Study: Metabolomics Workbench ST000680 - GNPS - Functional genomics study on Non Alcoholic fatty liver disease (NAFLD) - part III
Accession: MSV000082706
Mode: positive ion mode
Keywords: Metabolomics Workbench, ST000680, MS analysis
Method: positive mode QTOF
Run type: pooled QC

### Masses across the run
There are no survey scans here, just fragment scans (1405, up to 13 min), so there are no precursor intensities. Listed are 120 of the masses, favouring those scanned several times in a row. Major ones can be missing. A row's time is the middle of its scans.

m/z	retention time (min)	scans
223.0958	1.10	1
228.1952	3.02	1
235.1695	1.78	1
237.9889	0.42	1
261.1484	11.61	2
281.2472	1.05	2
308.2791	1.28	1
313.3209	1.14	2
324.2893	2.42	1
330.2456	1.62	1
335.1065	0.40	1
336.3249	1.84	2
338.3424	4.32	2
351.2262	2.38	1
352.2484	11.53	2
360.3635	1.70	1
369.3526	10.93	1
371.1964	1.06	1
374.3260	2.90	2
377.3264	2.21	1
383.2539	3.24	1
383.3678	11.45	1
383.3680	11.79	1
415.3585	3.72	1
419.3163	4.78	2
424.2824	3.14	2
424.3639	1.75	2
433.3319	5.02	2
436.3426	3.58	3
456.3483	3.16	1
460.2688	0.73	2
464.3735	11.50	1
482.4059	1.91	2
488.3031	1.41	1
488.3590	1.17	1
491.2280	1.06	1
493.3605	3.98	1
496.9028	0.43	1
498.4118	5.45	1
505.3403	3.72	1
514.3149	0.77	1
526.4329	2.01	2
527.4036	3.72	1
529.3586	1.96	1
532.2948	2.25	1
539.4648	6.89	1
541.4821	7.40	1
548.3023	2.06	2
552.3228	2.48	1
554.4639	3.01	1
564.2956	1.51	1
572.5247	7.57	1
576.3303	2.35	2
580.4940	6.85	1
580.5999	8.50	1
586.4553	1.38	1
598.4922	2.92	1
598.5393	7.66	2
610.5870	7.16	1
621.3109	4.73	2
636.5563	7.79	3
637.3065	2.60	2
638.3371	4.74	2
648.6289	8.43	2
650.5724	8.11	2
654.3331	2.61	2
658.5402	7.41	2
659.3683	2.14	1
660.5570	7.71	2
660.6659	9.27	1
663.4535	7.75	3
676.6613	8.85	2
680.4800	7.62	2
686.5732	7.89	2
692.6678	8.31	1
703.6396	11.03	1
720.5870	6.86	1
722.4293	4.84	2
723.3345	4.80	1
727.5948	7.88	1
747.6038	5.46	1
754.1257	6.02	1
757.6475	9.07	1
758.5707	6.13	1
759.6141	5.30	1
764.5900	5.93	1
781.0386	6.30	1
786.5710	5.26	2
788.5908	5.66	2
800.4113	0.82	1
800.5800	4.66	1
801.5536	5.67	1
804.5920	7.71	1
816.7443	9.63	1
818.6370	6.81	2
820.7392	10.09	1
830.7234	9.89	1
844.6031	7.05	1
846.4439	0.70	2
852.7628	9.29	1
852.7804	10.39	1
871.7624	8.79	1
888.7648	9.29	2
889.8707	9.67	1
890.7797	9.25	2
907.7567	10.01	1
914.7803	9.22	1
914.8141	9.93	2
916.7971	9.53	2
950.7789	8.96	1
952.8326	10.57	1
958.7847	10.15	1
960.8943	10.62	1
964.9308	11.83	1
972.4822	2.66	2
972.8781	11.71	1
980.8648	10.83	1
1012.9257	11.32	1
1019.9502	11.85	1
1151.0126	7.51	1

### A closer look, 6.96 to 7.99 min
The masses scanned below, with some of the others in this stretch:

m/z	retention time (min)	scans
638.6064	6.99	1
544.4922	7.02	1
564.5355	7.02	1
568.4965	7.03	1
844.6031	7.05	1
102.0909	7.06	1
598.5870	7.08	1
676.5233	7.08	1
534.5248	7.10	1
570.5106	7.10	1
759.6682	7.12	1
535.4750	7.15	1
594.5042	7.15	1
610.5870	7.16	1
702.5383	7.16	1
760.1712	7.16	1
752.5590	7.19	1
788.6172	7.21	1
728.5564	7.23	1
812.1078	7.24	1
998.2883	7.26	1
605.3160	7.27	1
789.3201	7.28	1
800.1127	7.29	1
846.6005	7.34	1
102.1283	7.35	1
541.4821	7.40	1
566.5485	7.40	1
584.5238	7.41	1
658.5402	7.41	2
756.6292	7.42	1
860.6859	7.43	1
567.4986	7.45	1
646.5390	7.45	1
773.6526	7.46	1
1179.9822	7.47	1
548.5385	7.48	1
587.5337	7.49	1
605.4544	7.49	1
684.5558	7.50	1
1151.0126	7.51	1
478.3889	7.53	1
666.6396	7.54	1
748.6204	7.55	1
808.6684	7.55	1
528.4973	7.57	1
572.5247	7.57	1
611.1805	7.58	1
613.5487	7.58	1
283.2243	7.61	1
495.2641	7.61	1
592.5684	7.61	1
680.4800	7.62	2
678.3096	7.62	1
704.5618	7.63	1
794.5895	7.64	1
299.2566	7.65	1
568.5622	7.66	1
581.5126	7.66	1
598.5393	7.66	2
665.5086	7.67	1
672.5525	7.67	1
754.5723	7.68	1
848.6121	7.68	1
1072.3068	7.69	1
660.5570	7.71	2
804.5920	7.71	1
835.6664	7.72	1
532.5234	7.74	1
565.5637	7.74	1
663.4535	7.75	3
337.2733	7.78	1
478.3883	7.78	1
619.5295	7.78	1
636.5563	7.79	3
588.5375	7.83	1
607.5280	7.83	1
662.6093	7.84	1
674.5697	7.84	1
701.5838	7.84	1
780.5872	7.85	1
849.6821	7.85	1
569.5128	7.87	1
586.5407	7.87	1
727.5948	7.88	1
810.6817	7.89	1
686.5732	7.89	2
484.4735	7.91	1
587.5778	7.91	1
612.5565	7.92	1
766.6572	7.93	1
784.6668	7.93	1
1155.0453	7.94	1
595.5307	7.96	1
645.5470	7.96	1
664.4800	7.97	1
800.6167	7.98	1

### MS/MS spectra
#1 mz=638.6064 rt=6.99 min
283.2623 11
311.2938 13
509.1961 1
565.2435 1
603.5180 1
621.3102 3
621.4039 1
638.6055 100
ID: Ion formula probably C40H80NO4+.
Peak formulas, by exact mass: 283.2623 = C18H35O2+ | 311.2938 = C20H39O2+ | 638.6055 = precursor

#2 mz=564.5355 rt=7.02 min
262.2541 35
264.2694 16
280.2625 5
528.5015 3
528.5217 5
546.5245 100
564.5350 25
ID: A weak lead: Cer 36:2;O2, C36H69NO3, [M+H]+.
Peak formulas, by exact mass: 262.2541 = C18H32N+ | 264.2694 = C18H34N+ | 280.2625 = C18H34NO+ | 546.5245 = C36H68NO2+ loss of H2O | 564.5350 = precursor

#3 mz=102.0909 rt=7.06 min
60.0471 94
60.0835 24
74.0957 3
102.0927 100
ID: Ion formula probably C5H12NO+.

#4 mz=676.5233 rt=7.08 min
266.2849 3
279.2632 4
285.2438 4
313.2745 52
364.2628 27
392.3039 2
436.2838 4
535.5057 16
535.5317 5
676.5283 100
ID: A weak lead: PE O-32:1, C37H74NO7P, [M+H]+.
Peak formulas, by exact mass: 266.2849 = C18H36N+ | 285.2438 = C17H33O3+ | 313.2745 = C19H37O3+ | 436.2838 = C21H43NO6P+ | 535.5057 = C35H67O3+ | 676.5283 = precursor

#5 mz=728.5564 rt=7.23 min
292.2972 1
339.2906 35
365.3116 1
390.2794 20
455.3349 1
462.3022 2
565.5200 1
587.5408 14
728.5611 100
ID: A weak lead: PE O-36:3, C41H78NO7P, [M+H]+.
Peak formulas, by exact mass: 339.2906 = C21H39O3+ | 390.2794 = C27H36NO+ | 587.5408 = C39H71O3+ | 728.5611 = precursor

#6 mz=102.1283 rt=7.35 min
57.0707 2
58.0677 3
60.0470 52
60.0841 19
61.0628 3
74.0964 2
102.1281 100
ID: Ion formula probably C6H16N+.

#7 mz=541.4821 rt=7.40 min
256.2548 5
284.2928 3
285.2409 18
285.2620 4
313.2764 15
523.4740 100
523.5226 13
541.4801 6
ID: Ion formula probably C33H65O5+. This ion alone may not settle the call.
Peak formulas, by exact mass: 285.2409 = C17H33O3+ | 523.4740 = C33H63O4+ loss of H2O | 541.4801 = precursor

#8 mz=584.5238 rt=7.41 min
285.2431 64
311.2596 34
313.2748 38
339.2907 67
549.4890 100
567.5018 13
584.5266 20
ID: Lipid: DG 32:1 (C35H66O5, [M+NH4]+).
Peak formulas, by exact mass: 285.2431 = C17H33O3+ | 311.2596 = C19H35O3+ | 313.2748 = C19H37O3+ | 339.2907 = C21H39O3+ | 549.4890 = C35H65O4+ loss of H2O + NH3 | 584.5266 = precursor

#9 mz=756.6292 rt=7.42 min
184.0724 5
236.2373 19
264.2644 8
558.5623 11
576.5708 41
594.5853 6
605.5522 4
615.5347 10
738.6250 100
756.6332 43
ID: Ion formula probably C44H87NO6P+. This ion alone may not settle the call.

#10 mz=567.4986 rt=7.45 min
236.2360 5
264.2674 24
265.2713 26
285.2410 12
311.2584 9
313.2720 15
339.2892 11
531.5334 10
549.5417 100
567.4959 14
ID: Comes out with scan 8, and together they fit one molecule, C35H66O5, as [M+NH4]+ there and [M+H]+ here. The ion is then C35H67O5+.

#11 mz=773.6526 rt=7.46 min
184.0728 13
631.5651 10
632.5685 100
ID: Ion formula C44H90N2O6P+; adduct and structure open.

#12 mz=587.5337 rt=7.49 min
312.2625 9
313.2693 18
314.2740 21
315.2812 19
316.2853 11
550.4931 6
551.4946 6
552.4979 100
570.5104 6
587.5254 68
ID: Tentative formulas, best first: C34H71N2O5+ 0.57. If right, neutral C34H67NO5, [M+NH4]+. Assuming C34H71N2O5+: peaks explained: 570.5104 C34H68NO5+, 552.4979 C34H66NO4+, 316.2853 C18H38NO3+, 315.2812 C21H35N2+. Losses from the precursor: H2O + NH3 to 552.4979.

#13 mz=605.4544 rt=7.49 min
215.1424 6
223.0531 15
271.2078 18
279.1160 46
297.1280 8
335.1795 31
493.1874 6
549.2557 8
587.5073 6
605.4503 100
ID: Comes out with scan 8, and together they fit one molecule, C35H66O5, as [M+NH4]+ there and [M+K]+ here. So this ion is probably C35H66KO5+.

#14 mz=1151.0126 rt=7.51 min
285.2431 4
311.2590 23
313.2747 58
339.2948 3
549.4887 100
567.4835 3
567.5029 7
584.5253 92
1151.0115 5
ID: Ion formula C70H136NO10+; adduct and structure open. This ion alone may not settle the call. Some main peaks are unassigned, so the spectrum may be mixed.

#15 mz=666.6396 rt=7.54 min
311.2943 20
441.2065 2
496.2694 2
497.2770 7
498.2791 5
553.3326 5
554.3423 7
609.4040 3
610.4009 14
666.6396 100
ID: Ion formula probably C42H84NO4+.

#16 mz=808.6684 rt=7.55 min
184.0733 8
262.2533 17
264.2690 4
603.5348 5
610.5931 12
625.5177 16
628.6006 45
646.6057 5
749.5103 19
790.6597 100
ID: A weak lead: HexCer 42:3;O2, C48H89NO8, [M+H]+.
Peak formulas, by exact mass: 262.2533 = C18H32N+ | 264.2690 = C18H34N+ | 603.5348 = C39H71O4+ | 610.5931 = C42H76NO+ | 628.6006 = C42H78NO2+ | 790.6597 = C48H88NO7+ loss of H2O

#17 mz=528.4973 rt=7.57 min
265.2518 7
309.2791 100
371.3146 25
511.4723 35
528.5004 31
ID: Ion C32H66NO4+, likely [M+NH4]+ of C32H62O4; structure open. Some main peaks are unassigned, so the spectrum may be mixed.

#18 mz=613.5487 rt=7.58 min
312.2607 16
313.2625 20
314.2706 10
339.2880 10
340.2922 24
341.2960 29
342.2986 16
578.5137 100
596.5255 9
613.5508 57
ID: Ion formula probably C36H73N2O5+. This ion alone may not settle the call.
Peak formulas, by exact mass: 313.2625 = C21H33N2+ | 314.2706 = C18H36NO3+ | 339.2880 = C21H39O3+ | 342.2986 = C20H40NO3+ | 578.5137 = C36H68NO4+ loss of H2O + NH3 | 596.5255 = C36H70NO5+ loss of NH3 | 613.5508 = precursor

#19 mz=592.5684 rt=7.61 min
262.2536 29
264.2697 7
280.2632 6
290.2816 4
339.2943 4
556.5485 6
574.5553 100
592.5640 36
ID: A weak lead: Cer 38:2;O2, C38H73NO3, [M+H]+.
Peak formulas, by exact mass: 262.2536 = C18H32N+ | 264.2697 = C18H34N+ | 280.2632 = C18H34NO+ | 574.5553 = C38H72NO2+ loss of H2O | 592.5640 = precursor

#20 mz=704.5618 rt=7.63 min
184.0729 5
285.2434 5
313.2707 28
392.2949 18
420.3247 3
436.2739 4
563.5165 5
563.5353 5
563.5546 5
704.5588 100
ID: Ion formula C39H79NO7P+; adduct and structure open. A better scan would help confirm this.

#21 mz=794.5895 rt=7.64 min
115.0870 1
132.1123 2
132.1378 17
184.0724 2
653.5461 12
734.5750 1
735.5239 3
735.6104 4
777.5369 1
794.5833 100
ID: Fragments with one fitting formula: 132.1378 C7H18NO+, 132.1123 C5H14N3O+, 115.0870 C5H11N2O+.

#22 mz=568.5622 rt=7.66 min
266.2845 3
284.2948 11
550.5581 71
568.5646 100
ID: Reads as inorganic or metal-containing ion.

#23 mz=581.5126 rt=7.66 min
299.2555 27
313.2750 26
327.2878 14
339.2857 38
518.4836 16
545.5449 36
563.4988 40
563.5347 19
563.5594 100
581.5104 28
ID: Ion formula C36H69O5+; adduct and structure open. A better scan would help confirm this. Some main peaks are unassigned, so the spectrum may be mixed.

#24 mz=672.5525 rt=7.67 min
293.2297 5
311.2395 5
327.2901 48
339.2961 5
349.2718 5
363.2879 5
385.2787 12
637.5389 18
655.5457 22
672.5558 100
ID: Ion formula probably C42H74NO5+. A better scan would help confirm this.

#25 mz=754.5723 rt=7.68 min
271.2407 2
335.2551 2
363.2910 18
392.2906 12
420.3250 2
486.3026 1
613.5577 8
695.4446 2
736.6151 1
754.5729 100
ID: A weak lead: PE O-38:4, C43H80NO7P, [M+H]+.
Peak formulas, by exact mass: 271.2407 = C20H31+ | 363.2910 = C23H39O3+ | 392.2906 = C20H43NO4P+ | 420.3250 = C22H47NO4P+ | 613.5577 = C41H73O3+ | 754.5729 = precursor

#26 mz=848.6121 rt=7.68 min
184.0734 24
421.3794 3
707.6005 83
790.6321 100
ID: Ion formula probably C49H87NO8P+. Likely class: Glycerophospholipids.
Peak formulas, by exact mass: 184.0734 = C5H15NO4P+ | 707.6005 = C47H79O4+

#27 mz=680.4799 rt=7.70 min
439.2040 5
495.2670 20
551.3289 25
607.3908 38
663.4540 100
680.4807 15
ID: [M+NH4]+ of C42H63O4P, probably Tris(2,4-di-tert-butylphenyl)phosphate, CC(C)(C)c1ccc(OP(=O)(Oc2ccc(C(C)(C)C)cc2C(C)(C)C)Oc2ccc(C(C)(C)C)cc2C(C)(C)C)c(C(C)(C)C)c1. Likely class: Organic phosphoric acids and derivatives.
Peak formulas, by exact mass: 439.2040 = C26H32O4P+ | 495.2670 = C30H40O4P+ | 551.3289 = C34H48O4P+ | 607.3908 = C38H56O4P+ loss of C4H11N | 663.4540 = C42H64O4P+ loss of NH3 | 680.4807 = precursor
Ranked candidates for C42H63O4P [M+NH4]+: Tris(2,4-di-tert-butylphenyl)phosphate, CC(C)(C)c1ccc(OP(=O)(Oc2ccc(C(C)(C)C)cc2C(C)(C)C)Oc2ccc(C(C)(C)C)cc2C(C)(C)C)c(C(C)(C)C)c1 73% | tris(3,5-ditert-butylphenyl) phosphate, CC(C)(C)c1cc(OP(=O)(Oc2cc(C(C)(C)C)cc(C(C)(C)C)c2)Oc2cc(C(C)(C)C)cc(C(C)(C)C)c2)cc(C(C)(C)C)c1 4% | not listed 23%

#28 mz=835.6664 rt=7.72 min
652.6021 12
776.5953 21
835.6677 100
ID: Probably SM 42:2;O2, C47H93N2O6P, as [M+Na]+.
Peak formulas, by exact mass: 776.5953 = C44H84NNaO6P+ loss of C3H9N | 835.6677 = precursor

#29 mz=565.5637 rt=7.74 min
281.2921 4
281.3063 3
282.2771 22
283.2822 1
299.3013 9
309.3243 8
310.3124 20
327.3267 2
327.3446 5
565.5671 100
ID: Ion formula probably C36H73N2O2+. This spectrum alone may not be enough to confirm it.

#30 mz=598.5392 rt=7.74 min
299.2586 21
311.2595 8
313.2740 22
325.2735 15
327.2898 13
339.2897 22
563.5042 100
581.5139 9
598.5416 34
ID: Fragments are those of a diacylglycerol. Mass fits DG 33:1, C36H68O5, as [M+NH4]+. Only the total of carbons and double bonds is known.
Peak formulas, by exact mass: 299.2586 = C18H35O3+ | 311.2595 = C19H35O3+ | 313.2740 = C19H37O3+ | 325.2735 = C20H37O3+ | 327.2898 = C20H39O3+ | 339.2897 = C21H39O3+ | 563.5042 = C36H67O4+ loss of H2O + NH3 | 581.5139 = C36H69O5+ loss of NH3 | 598.5416 = precursor

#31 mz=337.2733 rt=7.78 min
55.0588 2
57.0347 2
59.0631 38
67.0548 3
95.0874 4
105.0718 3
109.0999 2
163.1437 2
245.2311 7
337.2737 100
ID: Ion formula C21H37O3+; adduct and structure open. A better scan would help confirm this.

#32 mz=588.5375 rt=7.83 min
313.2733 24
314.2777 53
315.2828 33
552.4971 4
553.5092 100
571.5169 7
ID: Ion formula probably C35H72NO5+. The selected precursor is its M+2 isotope peak.

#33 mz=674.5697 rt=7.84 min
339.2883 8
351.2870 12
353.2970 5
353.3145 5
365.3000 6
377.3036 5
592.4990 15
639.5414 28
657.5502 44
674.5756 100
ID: Ion formula probably C42H76NO5+. A better scan would help confirm this.

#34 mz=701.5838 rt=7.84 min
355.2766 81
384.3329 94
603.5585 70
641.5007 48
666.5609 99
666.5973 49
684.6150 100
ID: Ion formula C43H77N2O5+; adduct and structure open. This ion alone may not settle the call.

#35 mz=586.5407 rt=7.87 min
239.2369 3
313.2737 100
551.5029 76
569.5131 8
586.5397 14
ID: diacylglycerol; DG 16:0_16:0; C35H68O5; [M+NH4]+.
Peak formulas, by exact mass: 313.2737 = C19H37O3+ | 551.5029 = C35H67O4+ loss of H2O + NH3 | 569.5131 = C35H69O5+ loss of NH3 | 586.5397 = precursor

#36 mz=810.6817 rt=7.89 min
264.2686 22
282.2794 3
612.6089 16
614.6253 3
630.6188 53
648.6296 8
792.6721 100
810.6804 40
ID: A weak lead: HexCer 42:2;O2, C48H91NO8, [M+H]+.
Peak formulas, by exact mass: 264.2686 = C18H34N+ | 612.6089 = C42H78NO+ | 630.6188 = C42H80NO2+ | 648.6296 = C42H82NO3+ | 792.6721 = C48H90NO7+ loss of H2O | 810.6804 = precursor

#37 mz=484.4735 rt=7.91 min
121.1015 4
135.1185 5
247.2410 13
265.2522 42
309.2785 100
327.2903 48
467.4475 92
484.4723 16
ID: Ion formula probably C30H62NO3+. This ion alone may not settle the call.
Peak formulas, by exact mass: 247.2410 = C18H31+ | 265.2522 = C18H33O+ | 327.2903 = C20H39O3+ | 467.4475 = C30H59O3+ loss of NH3 | 484.4723 = precursor

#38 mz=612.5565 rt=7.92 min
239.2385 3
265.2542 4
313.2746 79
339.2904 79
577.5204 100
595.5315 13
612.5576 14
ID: The fragments point to diacylglycerol: DG 16:0_18:1, C37H70O5, [M+NH4]+.
Peak formulas, by exact mass: 313.2746 = C19H37O3+ | 339.2904 = C21H39O3+ | 577.5204 = C37H69O4+ loss of H2O + NH3 | 595.5315 = C37H71O5+ loss of NH3 | 612.5576 = precursor

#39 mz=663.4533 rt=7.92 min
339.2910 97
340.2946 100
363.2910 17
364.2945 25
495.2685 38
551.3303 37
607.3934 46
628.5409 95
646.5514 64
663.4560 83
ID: Ion C42H64O4P+, likely [M+H]+ of C42H63O4P; structure open.

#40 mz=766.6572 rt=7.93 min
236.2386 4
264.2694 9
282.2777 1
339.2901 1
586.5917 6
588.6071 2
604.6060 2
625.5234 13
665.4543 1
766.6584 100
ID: Ion formula probably C46H88NO7+.
Peak formulas, by exact mass: 236.2386 = C16H30N+ | 264.2694 = C18H34N+ | 282.2777 = C18H36NO+ | 339.2901 = C21H39O3+ | 586.5917 = C40H76NO+ | 588.6071 = C40H78NO+ | 604.6060 = C40H78NO2+ | 766.6584 = precursor

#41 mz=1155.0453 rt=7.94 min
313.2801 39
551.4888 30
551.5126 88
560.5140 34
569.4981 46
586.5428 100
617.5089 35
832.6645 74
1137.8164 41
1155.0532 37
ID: Elutes with scan 35, and together they fit one molecule, C35H68O5, as [M+NH4]+ there and [2M+NH4]+ here. The ion is then C70H140NO10+.

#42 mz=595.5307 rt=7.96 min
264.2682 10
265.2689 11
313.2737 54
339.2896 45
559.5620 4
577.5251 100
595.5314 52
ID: Appears at about the same time as scan 38, and together they fit one molecule, C37H70O5, as [M+NH4]+ there and [M+H]+ here. The ion is then C37H71O5+.

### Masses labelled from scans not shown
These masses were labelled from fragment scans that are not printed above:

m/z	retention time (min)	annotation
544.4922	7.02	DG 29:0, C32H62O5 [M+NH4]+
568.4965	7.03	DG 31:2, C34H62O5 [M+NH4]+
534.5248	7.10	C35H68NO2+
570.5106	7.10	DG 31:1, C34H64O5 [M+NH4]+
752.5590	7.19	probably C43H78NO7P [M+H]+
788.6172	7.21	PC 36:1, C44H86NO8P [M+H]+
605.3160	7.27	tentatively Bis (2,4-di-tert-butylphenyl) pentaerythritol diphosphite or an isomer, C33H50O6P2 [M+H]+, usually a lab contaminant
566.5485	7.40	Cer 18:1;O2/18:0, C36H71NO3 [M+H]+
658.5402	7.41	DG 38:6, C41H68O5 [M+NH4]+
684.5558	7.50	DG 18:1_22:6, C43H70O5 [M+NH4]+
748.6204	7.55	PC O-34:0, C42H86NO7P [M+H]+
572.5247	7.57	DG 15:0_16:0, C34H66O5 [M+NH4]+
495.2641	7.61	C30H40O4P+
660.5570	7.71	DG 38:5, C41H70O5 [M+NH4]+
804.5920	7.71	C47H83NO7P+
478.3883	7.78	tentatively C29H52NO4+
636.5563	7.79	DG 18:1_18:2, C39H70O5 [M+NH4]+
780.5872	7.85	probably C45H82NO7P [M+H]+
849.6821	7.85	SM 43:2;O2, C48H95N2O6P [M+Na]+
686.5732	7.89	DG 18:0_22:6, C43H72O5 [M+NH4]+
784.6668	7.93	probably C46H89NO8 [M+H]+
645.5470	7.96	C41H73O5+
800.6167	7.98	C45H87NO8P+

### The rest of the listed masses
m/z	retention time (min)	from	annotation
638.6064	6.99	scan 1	tentatively C40H80NO4+
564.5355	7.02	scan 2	tentatively Cer 36:2;O2, C36H69NO3 [M+H]+
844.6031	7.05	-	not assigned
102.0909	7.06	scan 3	tentatively C5H12NO+
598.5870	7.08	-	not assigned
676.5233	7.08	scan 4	tentatively PE O-32:1, C37H74NO7P [M+H]+
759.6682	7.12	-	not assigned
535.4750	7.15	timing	probably [M+H-H2O]+ of the molecule that gives 570.5106 (DG 31:1)
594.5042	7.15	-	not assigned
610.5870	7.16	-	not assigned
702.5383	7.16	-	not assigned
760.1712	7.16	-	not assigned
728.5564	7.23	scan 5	tentatively PE O-36:3, C41H78NO7P [M+H]+
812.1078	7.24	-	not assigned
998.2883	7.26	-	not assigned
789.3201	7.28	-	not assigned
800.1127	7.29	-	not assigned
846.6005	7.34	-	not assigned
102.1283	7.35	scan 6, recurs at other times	tentatively C6H16N+ (perhaps background, or a peak's tail)
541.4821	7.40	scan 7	tentatively C33H65O5+
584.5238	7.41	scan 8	DG 32:1, C35H66O5 [M+NH4]+
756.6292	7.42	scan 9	tentatively C44H87NO6P+
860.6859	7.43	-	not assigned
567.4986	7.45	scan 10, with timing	probably [M+H]+ of the molecule that gives 584.5238 (DG 32:1)
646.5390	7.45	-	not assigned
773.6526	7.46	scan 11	probably C44H90N2O6P+
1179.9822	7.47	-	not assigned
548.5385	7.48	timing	probably [M+H-H2O]+ of the molecule that gives 566.5485 (Cer 18:1;O2/18:0)
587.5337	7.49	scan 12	not assigned
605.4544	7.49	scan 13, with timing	probably [M+K]+ of the molecule that gives 584.5238 (DG 32:1)
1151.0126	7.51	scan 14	probably C70H136NO10+ (the spectrum may be mixed)
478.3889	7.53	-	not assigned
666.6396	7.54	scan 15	tentatively C42H84NO4+
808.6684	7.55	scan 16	tentatively HexCer 42:3;O2, C48H89NO8 [M+H]+
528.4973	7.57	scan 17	probably C32H62O4 [M+NH4]+ (the spectrum may be mixed)
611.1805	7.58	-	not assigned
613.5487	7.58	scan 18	tentatively C36H73N2O5+
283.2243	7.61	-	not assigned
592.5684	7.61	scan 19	tentatively Cer 38:2;O2, C38H73NO3 [M+H]+
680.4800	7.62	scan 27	likely Tris(2,4-di-tert-butylphenyl)phosphate, C42H63O4P [M+NH4]+, usually a lab contaminant
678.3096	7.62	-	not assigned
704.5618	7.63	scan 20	probably C39H79NO7P+
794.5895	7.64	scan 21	not assigned
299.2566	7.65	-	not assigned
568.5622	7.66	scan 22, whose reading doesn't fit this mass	not assigned
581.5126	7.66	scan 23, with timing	probably [M+H]+ of the molecule that gives 598.5393 (DG 33:1)
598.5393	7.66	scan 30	DG 33:1, C36H68O5 [M+NH4]+
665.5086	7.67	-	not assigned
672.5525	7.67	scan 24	tentatively C42H74NO5+
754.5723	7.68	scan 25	tentatively PE O-38:4, C43H80NO7P [M+H]+
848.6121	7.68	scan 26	tentatively C49H87NO8P+
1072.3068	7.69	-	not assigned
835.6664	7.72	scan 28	likely SM 42:2;O2, C47H93N2O6P [M+Na]+
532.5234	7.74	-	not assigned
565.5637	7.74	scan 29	tentatively C36H73N2O2+
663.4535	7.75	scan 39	probably C42H63O4P [M+H]+
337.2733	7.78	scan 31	probably C21H37O3+
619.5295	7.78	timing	probably [M+H]+ of the molecule that gives 636.5563 (DG 18:1_18:2)
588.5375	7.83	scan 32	perhaps an isotope peak of C35H72NO5+
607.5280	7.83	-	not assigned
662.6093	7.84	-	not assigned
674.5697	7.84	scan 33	tentatively C42H76NO5+
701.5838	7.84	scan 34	probably C43H77N2O5+
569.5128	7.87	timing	probably [M+H]+ of the molecule that gives 586.5407 (DG 16:0_16:0)
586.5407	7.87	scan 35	DG 16:0_16:0, C35H68O5 [M+NH4]+
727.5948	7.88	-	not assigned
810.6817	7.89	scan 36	tentatively HexCer 42:2;O2, C48H91NO8 [M+H]+
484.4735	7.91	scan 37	tentatively C30H62NO3+
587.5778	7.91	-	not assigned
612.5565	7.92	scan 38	DG 16:0_18:1, C37H70O5 [M+NH4]+
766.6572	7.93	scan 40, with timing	probably [M+H-H2O]+ of the molecule that gives 784.6668 (C46H89NO8)
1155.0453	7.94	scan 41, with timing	probably [2M+NH4]+ of the molecule that gives 586.5407 (DG 16:0_16:0)
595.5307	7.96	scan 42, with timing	probably [M+H]+ of the molecule that gives 612.5565 (DG 16:0_18:1)
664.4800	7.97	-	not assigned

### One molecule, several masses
- At 7.10 min, 2 masses probably come from one molecule, DG 31:1 (C34H64O5): 570.5106 [M+NH4]+ and 535.4750 [M+H-H2O]+.
- At 7.40 min, 2 masses probably come from one molecule, Cer 18:1;O2/18:0 (C36H71NO3): 566.5485 [M+H]+ and 548.5385 [M+H-H2O]+.
- At 7.41 min, 3 masses probably come from one molecule, DG 32:1 (C35H66O5): 584.5238 [M+NH4]+, 567.4986 [M+H]+ and 605.4544 [M+K]+.
- At 7.66 min, 2 masses probably come from one molecule, DG 33:1 (C36H68O5): 598.5393 [M+NH4]+ and 581.5126 [M+H]+.
- At 7.79 min, 2 masses probably come from one molecule, DG 18:1_18:2 (C39H70O5): 636.5563 [M+NH4]+ and 619.5295 [M+H]+.
- At 7.87 min, 3 masses probably come from one molecule, DG 16:0_16:0 (C35H68O5): 586.5407 [M+NH4]+, 569.5128 [M+H]+ and 1155.0453 [2M+NH4]+.
- At 7.92 min, 2 masses probably come from one molecule, DG 16:0_18:1 (C37H70O5): 612.5565 [M+NH4]+ and 595.5307 [M+H]+.
- At 7.93 min, 2 masses probably come from one molecule, C46H89NO8: 784.6668 [M+H]+ and 766.6572 [M+H-H2O]+.